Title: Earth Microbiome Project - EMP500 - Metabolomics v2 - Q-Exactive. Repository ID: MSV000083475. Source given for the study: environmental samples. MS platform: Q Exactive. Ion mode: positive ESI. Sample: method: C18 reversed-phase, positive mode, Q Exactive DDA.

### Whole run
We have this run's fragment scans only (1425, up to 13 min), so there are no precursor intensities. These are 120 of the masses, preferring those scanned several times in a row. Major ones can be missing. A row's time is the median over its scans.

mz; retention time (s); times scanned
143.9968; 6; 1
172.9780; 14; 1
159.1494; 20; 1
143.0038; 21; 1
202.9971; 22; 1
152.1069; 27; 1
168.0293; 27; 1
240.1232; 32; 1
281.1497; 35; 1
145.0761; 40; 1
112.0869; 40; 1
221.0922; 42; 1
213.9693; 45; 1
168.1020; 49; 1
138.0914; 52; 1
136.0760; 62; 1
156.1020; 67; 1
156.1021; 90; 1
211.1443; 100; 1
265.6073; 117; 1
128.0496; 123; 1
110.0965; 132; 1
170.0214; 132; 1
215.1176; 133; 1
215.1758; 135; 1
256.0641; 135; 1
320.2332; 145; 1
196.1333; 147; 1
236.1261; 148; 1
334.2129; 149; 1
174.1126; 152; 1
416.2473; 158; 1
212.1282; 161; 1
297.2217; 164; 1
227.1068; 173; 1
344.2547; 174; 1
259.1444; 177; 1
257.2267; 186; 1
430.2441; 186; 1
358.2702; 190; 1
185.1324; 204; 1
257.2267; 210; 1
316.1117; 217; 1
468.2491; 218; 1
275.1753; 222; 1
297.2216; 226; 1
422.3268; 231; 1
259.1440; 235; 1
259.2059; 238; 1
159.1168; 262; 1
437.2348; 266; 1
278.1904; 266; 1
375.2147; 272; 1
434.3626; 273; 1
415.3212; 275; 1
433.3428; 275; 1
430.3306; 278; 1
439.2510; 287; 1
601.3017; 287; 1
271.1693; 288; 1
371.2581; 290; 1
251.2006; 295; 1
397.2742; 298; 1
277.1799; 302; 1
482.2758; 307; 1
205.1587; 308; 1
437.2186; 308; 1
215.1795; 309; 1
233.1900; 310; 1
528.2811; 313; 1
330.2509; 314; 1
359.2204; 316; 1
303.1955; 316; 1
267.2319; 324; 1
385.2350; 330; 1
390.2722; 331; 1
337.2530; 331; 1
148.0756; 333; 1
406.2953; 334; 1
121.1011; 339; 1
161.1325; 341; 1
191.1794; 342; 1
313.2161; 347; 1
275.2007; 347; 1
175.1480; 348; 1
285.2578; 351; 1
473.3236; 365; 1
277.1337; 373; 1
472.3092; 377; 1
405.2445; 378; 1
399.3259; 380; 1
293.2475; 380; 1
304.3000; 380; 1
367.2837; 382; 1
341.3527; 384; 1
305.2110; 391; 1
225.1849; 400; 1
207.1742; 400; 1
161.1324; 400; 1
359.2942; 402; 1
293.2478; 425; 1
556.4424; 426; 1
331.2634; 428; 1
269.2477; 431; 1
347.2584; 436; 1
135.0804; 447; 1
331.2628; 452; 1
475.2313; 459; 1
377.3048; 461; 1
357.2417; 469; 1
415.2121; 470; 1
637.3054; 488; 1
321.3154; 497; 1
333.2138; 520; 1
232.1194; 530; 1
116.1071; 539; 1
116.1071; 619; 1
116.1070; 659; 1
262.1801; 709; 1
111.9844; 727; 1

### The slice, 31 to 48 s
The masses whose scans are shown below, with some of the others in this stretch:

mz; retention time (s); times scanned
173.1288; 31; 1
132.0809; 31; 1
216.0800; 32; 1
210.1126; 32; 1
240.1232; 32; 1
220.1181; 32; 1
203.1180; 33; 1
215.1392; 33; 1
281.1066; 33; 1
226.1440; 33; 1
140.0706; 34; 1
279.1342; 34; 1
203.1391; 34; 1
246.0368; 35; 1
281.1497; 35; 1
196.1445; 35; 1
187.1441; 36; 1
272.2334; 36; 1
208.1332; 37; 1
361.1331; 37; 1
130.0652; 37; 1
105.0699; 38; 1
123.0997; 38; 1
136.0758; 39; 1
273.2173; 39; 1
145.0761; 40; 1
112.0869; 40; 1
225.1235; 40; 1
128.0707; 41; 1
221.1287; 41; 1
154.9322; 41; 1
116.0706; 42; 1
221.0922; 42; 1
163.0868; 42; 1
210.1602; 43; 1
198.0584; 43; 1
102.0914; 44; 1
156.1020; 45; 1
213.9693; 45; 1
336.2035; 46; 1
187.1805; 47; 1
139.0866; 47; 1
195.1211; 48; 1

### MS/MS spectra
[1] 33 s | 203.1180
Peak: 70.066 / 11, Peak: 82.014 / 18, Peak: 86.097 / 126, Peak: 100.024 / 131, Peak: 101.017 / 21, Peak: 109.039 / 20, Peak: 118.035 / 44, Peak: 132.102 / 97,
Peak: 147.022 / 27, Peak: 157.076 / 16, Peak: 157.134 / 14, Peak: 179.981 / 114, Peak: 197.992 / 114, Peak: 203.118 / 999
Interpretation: Best ion formula, uncertain: C12H15N2O+. A better scan would help confirm this.

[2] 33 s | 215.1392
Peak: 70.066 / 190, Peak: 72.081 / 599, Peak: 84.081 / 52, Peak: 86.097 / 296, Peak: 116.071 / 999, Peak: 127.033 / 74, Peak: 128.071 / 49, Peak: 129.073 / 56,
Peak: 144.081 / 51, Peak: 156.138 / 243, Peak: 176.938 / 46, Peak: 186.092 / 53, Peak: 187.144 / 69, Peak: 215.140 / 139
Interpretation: [M+H]+ of C10H18N2O3. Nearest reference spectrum Valylproline, CC(C)C(N)C(=O)N1CCCC1C(=O)O; the fit is partial, so an isomer is as likely. (Organic acids and derivatives / Carboxylic acids and derivatives).
Peaks: 215.140 C10H19N2O3+ (precursor); 116.071 C5H10NO2+; 86.097 C5H12N+; 84.081 C5H10N+; 72.081 C4H10N+; 70.066 C4H8N+

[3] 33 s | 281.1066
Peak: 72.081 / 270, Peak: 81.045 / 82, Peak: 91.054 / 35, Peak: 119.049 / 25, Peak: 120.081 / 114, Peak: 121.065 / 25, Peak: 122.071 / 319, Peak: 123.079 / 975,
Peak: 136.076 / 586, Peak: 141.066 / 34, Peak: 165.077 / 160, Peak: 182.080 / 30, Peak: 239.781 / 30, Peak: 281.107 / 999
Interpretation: [M+H]+ of C12H16N4O2S; best candidate, uncertain: Cc1ncc(Cn2c(C)c(CCO)sc2=O)c(N)n1. Confidence 0.52.
Peaks: 281.107 C12H17N4O2S+ (precursor); 165.077 C7H9N4O+; 136.076 C8H10NO+; 123.079 C6H9N3+•; 122.071 C6H8N3+; 120.081 C8H10N+; 81.045 C4H5N2+; 72.081 C4H10N+
Chance of each structure: Cc1ncc(Cn2c(C)c(CCO)sc2=O)c(N)n1 as [M+H]+ (0.52); Cc1ncc(C[n+]2csc(CCOO)c2C)c(N)n1 as [M]+ (0.06); CC1=C(CCO)S(=O)C=[N+]1Cc1cnc(C)nc1N as [M]+ (0.04); Cc1ncc(C[n+]2csc(C(O)CO)c2C)c(N)n1 as [M]+ (0.03); none of these (0.35)

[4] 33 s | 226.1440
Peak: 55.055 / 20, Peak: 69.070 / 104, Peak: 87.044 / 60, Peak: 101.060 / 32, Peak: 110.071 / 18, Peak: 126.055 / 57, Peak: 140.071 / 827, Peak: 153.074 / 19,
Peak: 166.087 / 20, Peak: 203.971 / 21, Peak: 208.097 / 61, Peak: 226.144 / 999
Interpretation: Best ion formula, uncertain: C12H20NO3+. Confidence 0.73.
Peaks: 226.144 C12H20NO3+ (precursor); 140.071 C7H10NO2+; 126.055 C6H8NO2+; 87.044 C4H7O2+; 69.070 C5H9+

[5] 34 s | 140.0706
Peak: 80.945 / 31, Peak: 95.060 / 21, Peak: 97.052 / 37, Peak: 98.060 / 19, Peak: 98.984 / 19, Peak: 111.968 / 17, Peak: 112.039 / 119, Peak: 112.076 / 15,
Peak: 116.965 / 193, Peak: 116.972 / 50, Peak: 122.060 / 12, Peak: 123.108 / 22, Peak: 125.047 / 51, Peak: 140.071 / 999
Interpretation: C7H10NO2+; most likely C7H9NO2 as [M+H]+. No structure assigned.

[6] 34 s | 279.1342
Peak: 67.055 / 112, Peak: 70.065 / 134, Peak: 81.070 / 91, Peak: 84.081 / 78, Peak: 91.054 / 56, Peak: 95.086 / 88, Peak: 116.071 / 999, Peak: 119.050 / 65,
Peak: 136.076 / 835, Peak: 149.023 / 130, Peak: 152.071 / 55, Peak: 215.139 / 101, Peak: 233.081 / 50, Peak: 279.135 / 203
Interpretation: [M+H]+ of C14H18N2O4. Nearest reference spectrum tyrosyl-proline, NC(Cc1ccc(O)cc1)C(=O)N1CCCC1C(=O)O; the fit is partial, so an isomer is as likely. (Carboxylic acids and derivatives).
Peaks: 279.135 C14H19N2O4+ (precursor); 149.023 C8H5O3+; 136.076 C8H10NO+; 119.050 C8H7O+; 116.071 C5H10NO2+; 91.054 C7H7+; 70.065 C4H8N+

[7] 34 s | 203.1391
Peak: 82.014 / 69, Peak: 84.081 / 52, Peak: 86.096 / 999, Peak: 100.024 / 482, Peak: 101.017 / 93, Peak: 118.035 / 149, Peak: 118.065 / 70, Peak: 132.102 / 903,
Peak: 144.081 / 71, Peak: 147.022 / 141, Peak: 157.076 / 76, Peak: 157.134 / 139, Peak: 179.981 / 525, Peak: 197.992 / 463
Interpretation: C9H19N2O3+; most likely C9H18N2O3 as [M+H]+. No structure assigned. Confidence 0.92. Likely class: Carboxylic acids and derivatives.
Peaks: 157.134 C8H17N2O+; 132.102 C6H14NO2+; 118.065 C8H8N+; 86.096 C5H12N+; 84.081 C5H10N+
Chance of each structure for C9H18N2O3 [M+H]+: Ala-Ile, CCC(C)C(NC(=O)C(C)N)C(=O)O (0.08); Ala-Leu, CC(C)CC(NC(=O)C(C)N)C(=O)O (0.05); none of these (0.87)

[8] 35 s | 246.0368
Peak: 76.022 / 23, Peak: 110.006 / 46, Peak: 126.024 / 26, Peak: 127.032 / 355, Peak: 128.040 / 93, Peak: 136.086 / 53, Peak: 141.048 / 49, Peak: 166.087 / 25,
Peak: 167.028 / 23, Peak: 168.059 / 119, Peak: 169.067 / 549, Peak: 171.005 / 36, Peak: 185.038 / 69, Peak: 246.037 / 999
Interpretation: Tentative formulas, best first: C8H12N3O2S2+, score 0.62. The first would be C8H11N3O2S2 as [M+H]+. Under C8H12N3O2S2+: fragments: 185.038 C7H9N2O2S+, 171.005 C6H7N2S2+, 168.059 C7H10N3S+, 167.028 C7H7N2OS+, 141.048 C6H9N2S+, 136.086 C7H10N3+, 127.032 C5H7N2S+, 110.006 C5H4NS+, 76.022 C2H6NS+.

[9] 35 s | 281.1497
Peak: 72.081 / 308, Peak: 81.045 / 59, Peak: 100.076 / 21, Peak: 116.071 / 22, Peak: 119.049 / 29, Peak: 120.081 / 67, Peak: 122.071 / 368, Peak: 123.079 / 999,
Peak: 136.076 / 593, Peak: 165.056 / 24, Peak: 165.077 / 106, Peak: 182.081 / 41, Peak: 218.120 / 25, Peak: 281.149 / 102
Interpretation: Composition C14H21N2O4+; not identified further.

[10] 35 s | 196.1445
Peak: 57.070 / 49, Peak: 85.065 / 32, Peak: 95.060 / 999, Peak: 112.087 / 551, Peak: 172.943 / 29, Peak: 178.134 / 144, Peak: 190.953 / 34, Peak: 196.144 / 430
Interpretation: C10H18N3O+; most likely C10H17N3O as [M+H]+. No structure assigned. Confidence 1.00. Likely class: Fatty Acyls.
Peaks: 196.144 C10H18N3O+ (precursor); 178.134 C10H16N3+; 112.087 C5H10N3+; 95.060 C5H7N2+; 57.070 C4H9+

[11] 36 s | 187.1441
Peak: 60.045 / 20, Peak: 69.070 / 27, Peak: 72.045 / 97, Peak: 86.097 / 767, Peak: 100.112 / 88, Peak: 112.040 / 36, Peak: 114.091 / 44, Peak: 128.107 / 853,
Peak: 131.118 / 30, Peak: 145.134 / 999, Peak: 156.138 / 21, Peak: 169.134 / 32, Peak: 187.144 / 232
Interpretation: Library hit: N-(5-acetamidopentyl)acetamide; C9H18N2O2; [M+H]+; CC(=O)NCCCCCNC(C)=O. (Organic acids and derivatives / Carboxylic acids and derivatives).
Peaks: 187.144 C9H19N2O2+ (precursor); 169.134 C9H17N2O+; 145.134 C7H17N2O+; 128.107 C7H14NO+; 86.097 C5H12N+; 72.045 C3H6NO+; 69.070 C5H9+; 60.045 C2H6NO+

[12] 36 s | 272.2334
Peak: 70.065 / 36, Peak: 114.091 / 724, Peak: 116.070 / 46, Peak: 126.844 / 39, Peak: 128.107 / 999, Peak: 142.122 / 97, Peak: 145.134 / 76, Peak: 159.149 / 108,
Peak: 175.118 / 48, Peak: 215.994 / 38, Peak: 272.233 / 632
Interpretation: Composition C14H30N3O2+; not identified further. Confidence 0.98.
Peaks: 272.233 C14H30N3O2+ (precursor); 159.149 C8H19N2O+; 145.134 C7H17N2O+; 142.122 C8H16NO+; 128.107 C7H14NO+; 116.070 C5H10NO2+; 114.091 C6H12NO+

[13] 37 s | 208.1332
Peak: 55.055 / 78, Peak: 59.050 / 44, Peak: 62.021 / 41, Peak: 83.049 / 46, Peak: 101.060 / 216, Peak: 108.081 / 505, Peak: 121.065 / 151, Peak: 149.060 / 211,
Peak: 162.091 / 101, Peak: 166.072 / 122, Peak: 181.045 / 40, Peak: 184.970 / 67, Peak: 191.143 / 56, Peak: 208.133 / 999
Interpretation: Composition C12H18NO2+; not identified further. Confidence 0.99.
Peaks: 208.133 C12H18NO2+ (precursor); 162.091 C10H12NO+; 149.060 C9H9O2+; 121.065 C8H9O+; 108.081 C7H10N+; 101.060 C5H9O2+; 83.049 C5H7O+; 59.050 C3H7O+; 55.055 C4H7+

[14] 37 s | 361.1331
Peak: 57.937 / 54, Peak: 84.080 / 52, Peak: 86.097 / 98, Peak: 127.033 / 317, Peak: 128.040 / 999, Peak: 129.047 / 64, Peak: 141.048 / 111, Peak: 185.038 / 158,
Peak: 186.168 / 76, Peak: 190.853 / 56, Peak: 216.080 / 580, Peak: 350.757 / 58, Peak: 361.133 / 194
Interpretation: Tentative formulas, best first: C17H21N4O3S+, score 0.85. The first would be C17H20N4O3S as [M+H]+. Under C17H21N4O3S+: fragments: 185.038 C7H9N2O2S+, 141.048 C6H9N2S+, 129.047 C5H9N2S+, 127.033 C5H7N2S+, 86.097 C5H12N+, 84.080 C5H10N+.

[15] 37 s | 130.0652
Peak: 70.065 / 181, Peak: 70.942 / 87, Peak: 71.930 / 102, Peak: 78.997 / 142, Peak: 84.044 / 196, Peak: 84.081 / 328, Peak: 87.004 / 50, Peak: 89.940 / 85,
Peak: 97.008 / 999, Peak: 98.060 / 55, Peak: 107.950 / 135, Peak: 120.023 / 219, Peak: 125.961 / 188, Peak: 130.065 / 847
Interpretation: Best ion formula, uncertain: C9H8N+. Much of the strong signal is not assigned to this ion.

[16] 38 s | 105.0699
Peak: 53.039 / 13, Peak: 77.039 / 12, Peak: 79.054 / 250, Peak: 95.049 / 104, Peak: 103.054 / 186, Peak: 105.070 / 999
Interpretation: Composition C8H9+; not identified further.

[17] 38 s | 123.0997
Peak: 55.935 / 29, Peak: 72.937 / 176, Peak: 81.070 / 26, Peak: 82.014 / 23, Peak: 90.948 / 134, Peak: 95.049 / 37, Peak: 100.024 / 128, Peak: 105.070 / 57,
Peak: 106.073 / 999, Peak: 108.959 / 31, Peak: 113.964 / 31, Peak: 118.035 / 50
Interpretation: Neutral losses: NH3 to 106.073.

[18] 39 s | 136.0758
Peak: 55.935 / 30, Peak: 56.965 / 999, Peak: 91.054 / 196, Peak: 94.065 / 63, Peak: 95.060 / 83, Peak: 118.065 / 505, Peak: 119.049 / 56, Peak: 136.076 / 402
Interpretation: Composition C8H10NO+; not identified further.

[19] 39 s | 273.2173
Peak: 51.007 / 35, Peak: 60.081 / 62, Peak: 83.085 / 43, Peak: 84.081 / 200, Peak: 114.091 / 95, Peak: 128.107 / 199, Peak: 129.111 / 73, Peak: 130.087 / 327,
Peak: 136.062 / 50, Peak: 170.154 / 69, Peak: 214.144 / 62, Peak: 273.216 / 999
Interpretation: C14H29N2O3+; most likely C14H28N2O3 as [M+H]+. No structure assigned. Confidence 0.71. Likely class: Carboxylic acids and derivatives.
Peaks: 273.216 C14H29N2O3+ (precursor); 214.144 C11H20NO3+; 170.154 C10H20NO+; 130.087 C6H12NO2+; 128.107 C7H14NO+; 114.091 C6H12NO+; 84.081 C5H10N+; 83.085 C6H11+; 60.081 C3H10N+

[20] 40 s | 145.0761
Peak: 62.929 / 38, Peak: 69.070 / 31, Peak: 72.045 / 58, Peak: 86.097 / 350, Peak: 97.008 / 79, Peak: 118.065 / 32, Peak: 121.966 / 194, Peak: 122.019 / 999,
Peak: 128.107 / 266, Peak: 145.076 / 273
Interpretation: Composition C9H9N2+; not identified further. This ion alone may not settle the call. Much of the strong signal is not assigned to this ion.

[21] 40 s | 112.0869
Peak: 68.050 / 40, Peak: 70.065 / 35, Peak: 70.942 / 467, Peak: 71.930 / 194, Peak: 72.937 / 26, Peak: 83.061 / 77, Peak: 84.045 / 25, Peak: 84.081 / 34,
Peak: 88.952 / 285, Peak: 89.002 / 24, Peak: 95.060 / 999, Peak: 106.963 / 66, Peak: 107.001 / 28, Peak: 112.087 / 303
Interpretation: Likely Histamine, NCCc1c[nH]cn1 (C5H9N3, [M+H]+). Confidence 0.87.
Peaks: 112.087 C5H10N3+ (precursor); 95.060 C5H7N2+; 83.061 C4H7N2+; 68.050 C4H6N+
Chance of each structure for C5H9N3 [M+H]+: Histamine, NCCc1c[nH]cn1 (0.87); none of these (0.13)

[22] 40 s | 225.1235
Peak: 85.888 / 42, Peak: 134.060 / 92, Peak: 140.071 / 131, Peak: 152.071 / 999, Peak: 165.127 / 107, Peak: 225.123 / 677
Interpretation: C11H17N2O3+; most likely C11H16N2O3 as [M+H]+. No structure assigned. Confidence 0.97.
Peaks: 225.123 C11H17N2O3+ (precursor); 152.071 C8H10NO2+; 140.071 C7H10NO2+; 134.060 C8H8NO+
Chance of each structure for C11H16N2O3 [M+H]+: CCC(=O)NCc1c(CO)cnc(C)c1O (0.24); none of these (0.76)

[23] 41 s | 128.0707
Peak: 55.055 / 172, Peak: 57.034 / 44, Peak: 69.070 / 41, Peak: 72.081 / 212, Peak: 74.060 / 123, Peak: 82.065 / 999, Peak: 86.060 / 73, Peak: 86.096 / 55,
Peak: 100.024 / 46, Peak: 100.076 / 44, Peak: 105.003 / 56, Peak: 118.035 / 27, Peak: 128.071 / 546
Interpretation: C6H10NO2+; most likely C6H9NO2 as [M+H]+. No structure assigned. Confidence 0.81.
Peaks: 128.071 C6H10NO2+ (precursor); 100.076 C5H10NO+; 86.060 C4H8NO+; 82.065 C5H8N+; 74.060 C3H8NO+; 72.081 C4H10N+; 69.070 C5H9+; 57.034 C3H5O+; 55.055 C4H7+
Chance of each structure for C6H9NO2 [M+H]+: 2,3,4,5-tetrahydropyridine-2-carboxylic acid, O=C(O)C1CCCC=N1 (0.14); none of these (0.86)

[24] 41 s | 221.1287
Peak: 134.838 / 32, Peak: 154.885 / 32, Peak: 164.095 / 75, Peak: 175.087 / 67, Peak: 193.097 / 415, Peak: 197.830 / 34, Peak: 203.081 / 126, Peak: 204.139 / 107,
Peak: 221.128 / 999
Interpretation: C12H17N2O2+; most likely C12H16N2O2 as [M+H]+. No structure assigned. Confidence 0.85.
Peaks: 221.128 C12H17N2O2+ (precursor); 193.097 C10H13N2O2+; 175.087 C10H11N2O+; 164.095 C9H12N2O+•
Chance of each structure for C12H16N2O2 [M+H]+: ethyl 2-amino-5,6,7,8-tetrahydroquinoline-3-carboxylate, CCOC(=O)c1cc2c(nc1N)CCCC2 (0.39); ethyl 2-pyridin-3-ylpyrrolidine-1-carboxylate, CCOC(=O)N1CCCC1c1cccnc1 (0.03); none of these (0.58)

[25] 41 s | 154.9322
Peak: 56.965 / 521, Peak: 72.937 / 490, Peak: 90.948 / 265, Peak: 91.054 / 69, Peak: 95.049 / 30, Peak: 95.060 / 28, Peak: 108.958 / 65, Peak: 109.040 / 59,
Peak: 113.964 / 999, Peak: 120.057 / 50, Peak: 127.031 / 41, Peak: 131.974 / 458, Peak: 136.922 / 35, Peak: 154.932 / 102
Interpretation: Likely inorganic or metal-containing ion. Confidence 0.80.

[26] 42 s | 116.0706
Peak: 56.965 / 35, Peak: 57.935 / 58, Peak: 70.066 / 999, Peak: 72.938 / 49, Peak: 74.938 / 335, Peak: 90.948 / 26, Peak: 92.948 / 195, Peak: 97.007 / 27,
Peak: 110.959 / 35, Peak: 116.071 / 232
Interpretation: [M+H]+ of C5H9NO2; best candidate, uncertain: Proline, O=C(O)C1CCCN1. Confidence 0.67.
Peaks: 116.071 C5H10NO2+ (precursor); 70.066 C4H8N+
Chance of each structure for C5H9NO2 [M+H]+: Proline, O=C(O)C1CCCN1 (0.67); none of these (0.33)

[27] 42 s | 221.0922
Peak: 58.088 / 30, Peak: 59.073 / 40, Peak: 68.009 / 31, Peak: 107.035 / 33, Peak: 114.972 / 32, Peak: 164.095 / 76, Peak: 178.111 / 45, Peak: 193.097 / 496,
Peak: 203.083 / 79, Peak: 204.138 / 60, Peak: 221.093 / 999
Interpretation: C11H13N2O3+; most likely C11H12N2O3 as [M+H]+. No structure assigned. Confidence 0.87.
Peaks: 221.093 C11H13N2O3+ (precursor); 193.097 C10H13N2O2+; 164.095 C9H12N2O+•
Chance of each structure for C11H12N2O3 [M+H]+: 1,3-dimethyl-2-oxo-3,4-dihydroquinoxaline-6-carboxylic acid, CC1Nc2cc(C(=O)O)ccc2N(C)C1=O (0.11); none of these (0.89)

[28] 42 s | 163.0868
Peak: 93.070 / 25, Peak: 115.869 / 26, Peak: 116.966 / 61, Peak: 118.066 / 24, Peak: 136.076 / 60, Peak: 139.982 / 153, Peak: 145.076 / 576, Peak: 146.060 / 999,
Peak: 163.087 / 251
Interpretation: Composition C9H11N2O+; not identified further. Confidence 1.00.
Peaks: 163.087 C9H11N2O+ (precursor); 146.060 C9H8NO+; 145.076 C9H9N2+; 136.076 C8H10NO+

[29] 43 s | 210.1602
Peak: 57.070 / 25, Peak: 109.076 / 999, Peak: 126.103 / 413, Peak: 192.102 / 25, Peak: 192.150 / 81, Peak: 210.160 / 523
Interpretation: C11H20N3O+; most likely C11H19N3O as [M+H]+. No structure assigned. Confidence 0.99.
Peaks: 210.160 C11H20N3O+ (precursor); 192.150 C11H18N3+; 126.103 C6H12N3+; 109.076 C6H9N2+

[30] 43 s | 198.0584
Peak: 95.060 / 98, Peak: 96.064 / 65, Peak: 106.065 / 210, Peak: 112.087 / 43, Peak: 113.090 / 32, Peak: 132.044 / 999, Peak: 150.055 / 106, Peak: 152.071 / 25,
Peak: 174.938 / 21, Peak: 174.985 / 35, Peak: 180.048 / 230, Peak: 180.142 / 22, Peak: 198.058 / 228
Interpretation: Best ion formula, uncertain: C9H12NO2S+. Confidence 0.60.
Peaks: 198.058 C9H12NO2S+ (precursor); 180.048 C9H10NOS+; 150.055 C8H8NO2+; 132.044 C8H6NO+; 106.065 C7H8N+

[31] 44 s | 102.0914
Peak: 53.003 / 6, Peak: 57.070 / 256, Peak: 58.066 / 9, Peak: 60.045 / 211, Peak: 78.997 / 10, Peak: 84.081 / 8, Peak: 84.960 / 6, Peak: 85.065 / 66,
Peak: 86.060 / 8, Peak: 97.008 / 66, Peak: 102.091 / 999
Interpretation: Composition C5H12NO+; not identified further. Confidence 1.00.
Peaks: 102.091 C5H12NO+ (precursor); 85.065 C5H9O+; 60.045 C2H6NO+; 57.070 C4H9+

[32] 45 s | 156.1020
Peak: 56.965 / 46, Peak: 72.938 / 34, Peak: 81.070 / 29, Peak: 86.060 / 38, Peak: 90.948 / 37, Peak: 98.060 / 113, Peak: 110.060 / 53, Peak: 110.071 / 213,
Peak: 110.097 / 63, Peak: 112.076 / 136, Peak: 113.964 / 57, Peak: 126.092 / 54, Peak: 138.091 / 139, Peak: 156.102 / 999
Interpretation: C8H14NO2+; most likely C8H13NO2 as [M+H]+. No structure assigned. Confidence 0.86.
Peaks: 156.102 C8H14NO2+ (precursor); 138.091 C8H12NO+; 126.092 C7H12NO+; 112.076 C6H10NO+; 110.097 C7H12N+; 110.060 C6H8NO+; 98.060 C5H8NO+; 86.060 C4H8NO+; 81.070 C6H9+
Chance of each structure for C8H13NO2 [M+H]+: Retronecine, OCC1=CCN2CCC(O)C12 (0.12); C[N+]1([O-])C2C=CC1CC(O)C2 (in silico) (0.03); none of these (0.85)

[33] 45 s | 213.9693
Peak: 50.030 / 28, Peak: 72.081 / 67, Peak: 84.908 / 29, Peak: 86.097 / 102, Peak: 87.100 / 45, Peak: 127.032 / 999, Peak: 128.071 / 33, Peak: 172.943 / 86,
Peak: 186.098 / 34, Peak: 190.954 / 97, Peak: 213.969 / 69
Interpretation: Likely inorganic or metal-containing ion. A better scan would help confirm this. Confidence 0.78.

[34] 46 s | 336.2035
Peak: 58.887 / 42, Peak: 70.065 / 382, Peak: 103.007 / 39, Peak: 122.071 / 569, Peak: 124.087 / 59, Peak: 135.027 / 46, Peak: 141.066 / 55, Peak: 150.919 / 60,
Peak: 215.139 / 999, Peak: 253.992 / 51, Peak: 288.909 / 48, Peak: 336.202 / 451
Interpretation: Tentative formulas, best first: C16H26N5O3+, score 0.12. Fragments with one fitting formula: 141.066 C6H9N2O2+, 124.087 C6H10N3+, 122.071 C6H8N3+, 70.065 C4H8N+.

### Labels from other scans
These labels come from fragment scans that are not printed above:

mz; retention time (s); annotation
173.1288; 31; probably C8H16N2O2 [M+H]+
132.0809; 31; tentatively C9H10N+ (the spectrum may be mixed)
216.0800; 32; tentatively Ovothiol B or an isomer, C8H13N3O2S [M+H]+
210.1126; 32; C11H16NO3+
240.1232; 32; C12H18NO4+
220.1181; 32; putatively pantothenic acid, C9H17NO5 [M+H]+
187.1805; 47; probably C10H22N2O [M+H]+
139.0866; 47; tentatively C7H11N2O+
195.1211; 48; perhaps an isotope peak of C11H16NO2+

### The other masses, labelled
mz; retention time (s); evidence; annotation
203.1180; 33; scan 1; tentatively C12H15N2O+
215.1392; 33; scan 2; tentatively Valylproline or an isomer, C10H18N2O3 [M+H]+
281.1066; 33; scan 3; tentatively Cc1ncc(Cn2c(C)c(CCO)sc2=O)c(N)n1, C12H16N4O2S [M+H]+
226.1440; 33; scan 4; tentatively C12H20NO3+
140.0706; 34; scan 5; probably C7H9NO2 [M+H]+
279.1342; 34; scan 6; tentatively tyrosyl-proline or an isomer, C14H18N2O4 [M+H]+
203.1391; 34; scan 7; probably C9H18N2O3 [M+H]+
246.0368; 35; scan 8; no label
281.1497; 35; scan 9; probably C14H21N2O4+
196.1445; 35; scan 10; probably C10H17N3O [M+H]+
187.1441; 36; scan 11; putatively N-(5-acetamidopentyl)acetamide, C9H18N2O2 [M+H]+
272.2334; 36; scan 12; C14H30N3O2+
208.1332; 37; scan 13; C12H18NO2+
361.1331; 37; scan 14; no label
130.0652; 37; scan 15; tentatively C9H8N+ (the spectrum may be mixed)
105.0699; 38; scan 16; probably C8H9+
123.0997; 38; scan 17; no label
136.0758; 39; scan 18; probably C8H10NO+
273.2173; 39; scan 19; probably C14H28N2O3 [M+H]+
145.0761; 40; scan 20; probably C9H9N2+ (the spectrum may be mixed)
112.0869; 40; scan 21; likely Histamine, C5H9N3 [M+H]+
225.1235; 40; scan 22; probably C11H16N2O3 [M+H]+
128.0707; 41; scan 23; probably C6H9NO2 [M+H]+
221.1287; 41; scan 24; probably C12H16N2O2 [M+H]+
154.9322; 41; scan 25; probably an inorganic or metal-containing ion
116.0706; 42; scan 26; tentatively Proline, C5H9NO2 [M+H]+
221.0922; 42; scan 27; probably C11H12N2O3 [M+H]+
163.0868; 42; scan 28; C9H11N2O+
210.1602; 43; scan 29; probably C11H19N3O [M+H]+
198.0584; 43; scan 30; tentatively C9H12NO2S+
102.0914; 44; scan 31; C5H12NO+
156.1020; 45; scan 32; probably C8H13NO2 [M+H]+
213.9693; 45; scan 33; probably an inorganic or metal-containing ion
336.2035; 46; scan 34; no label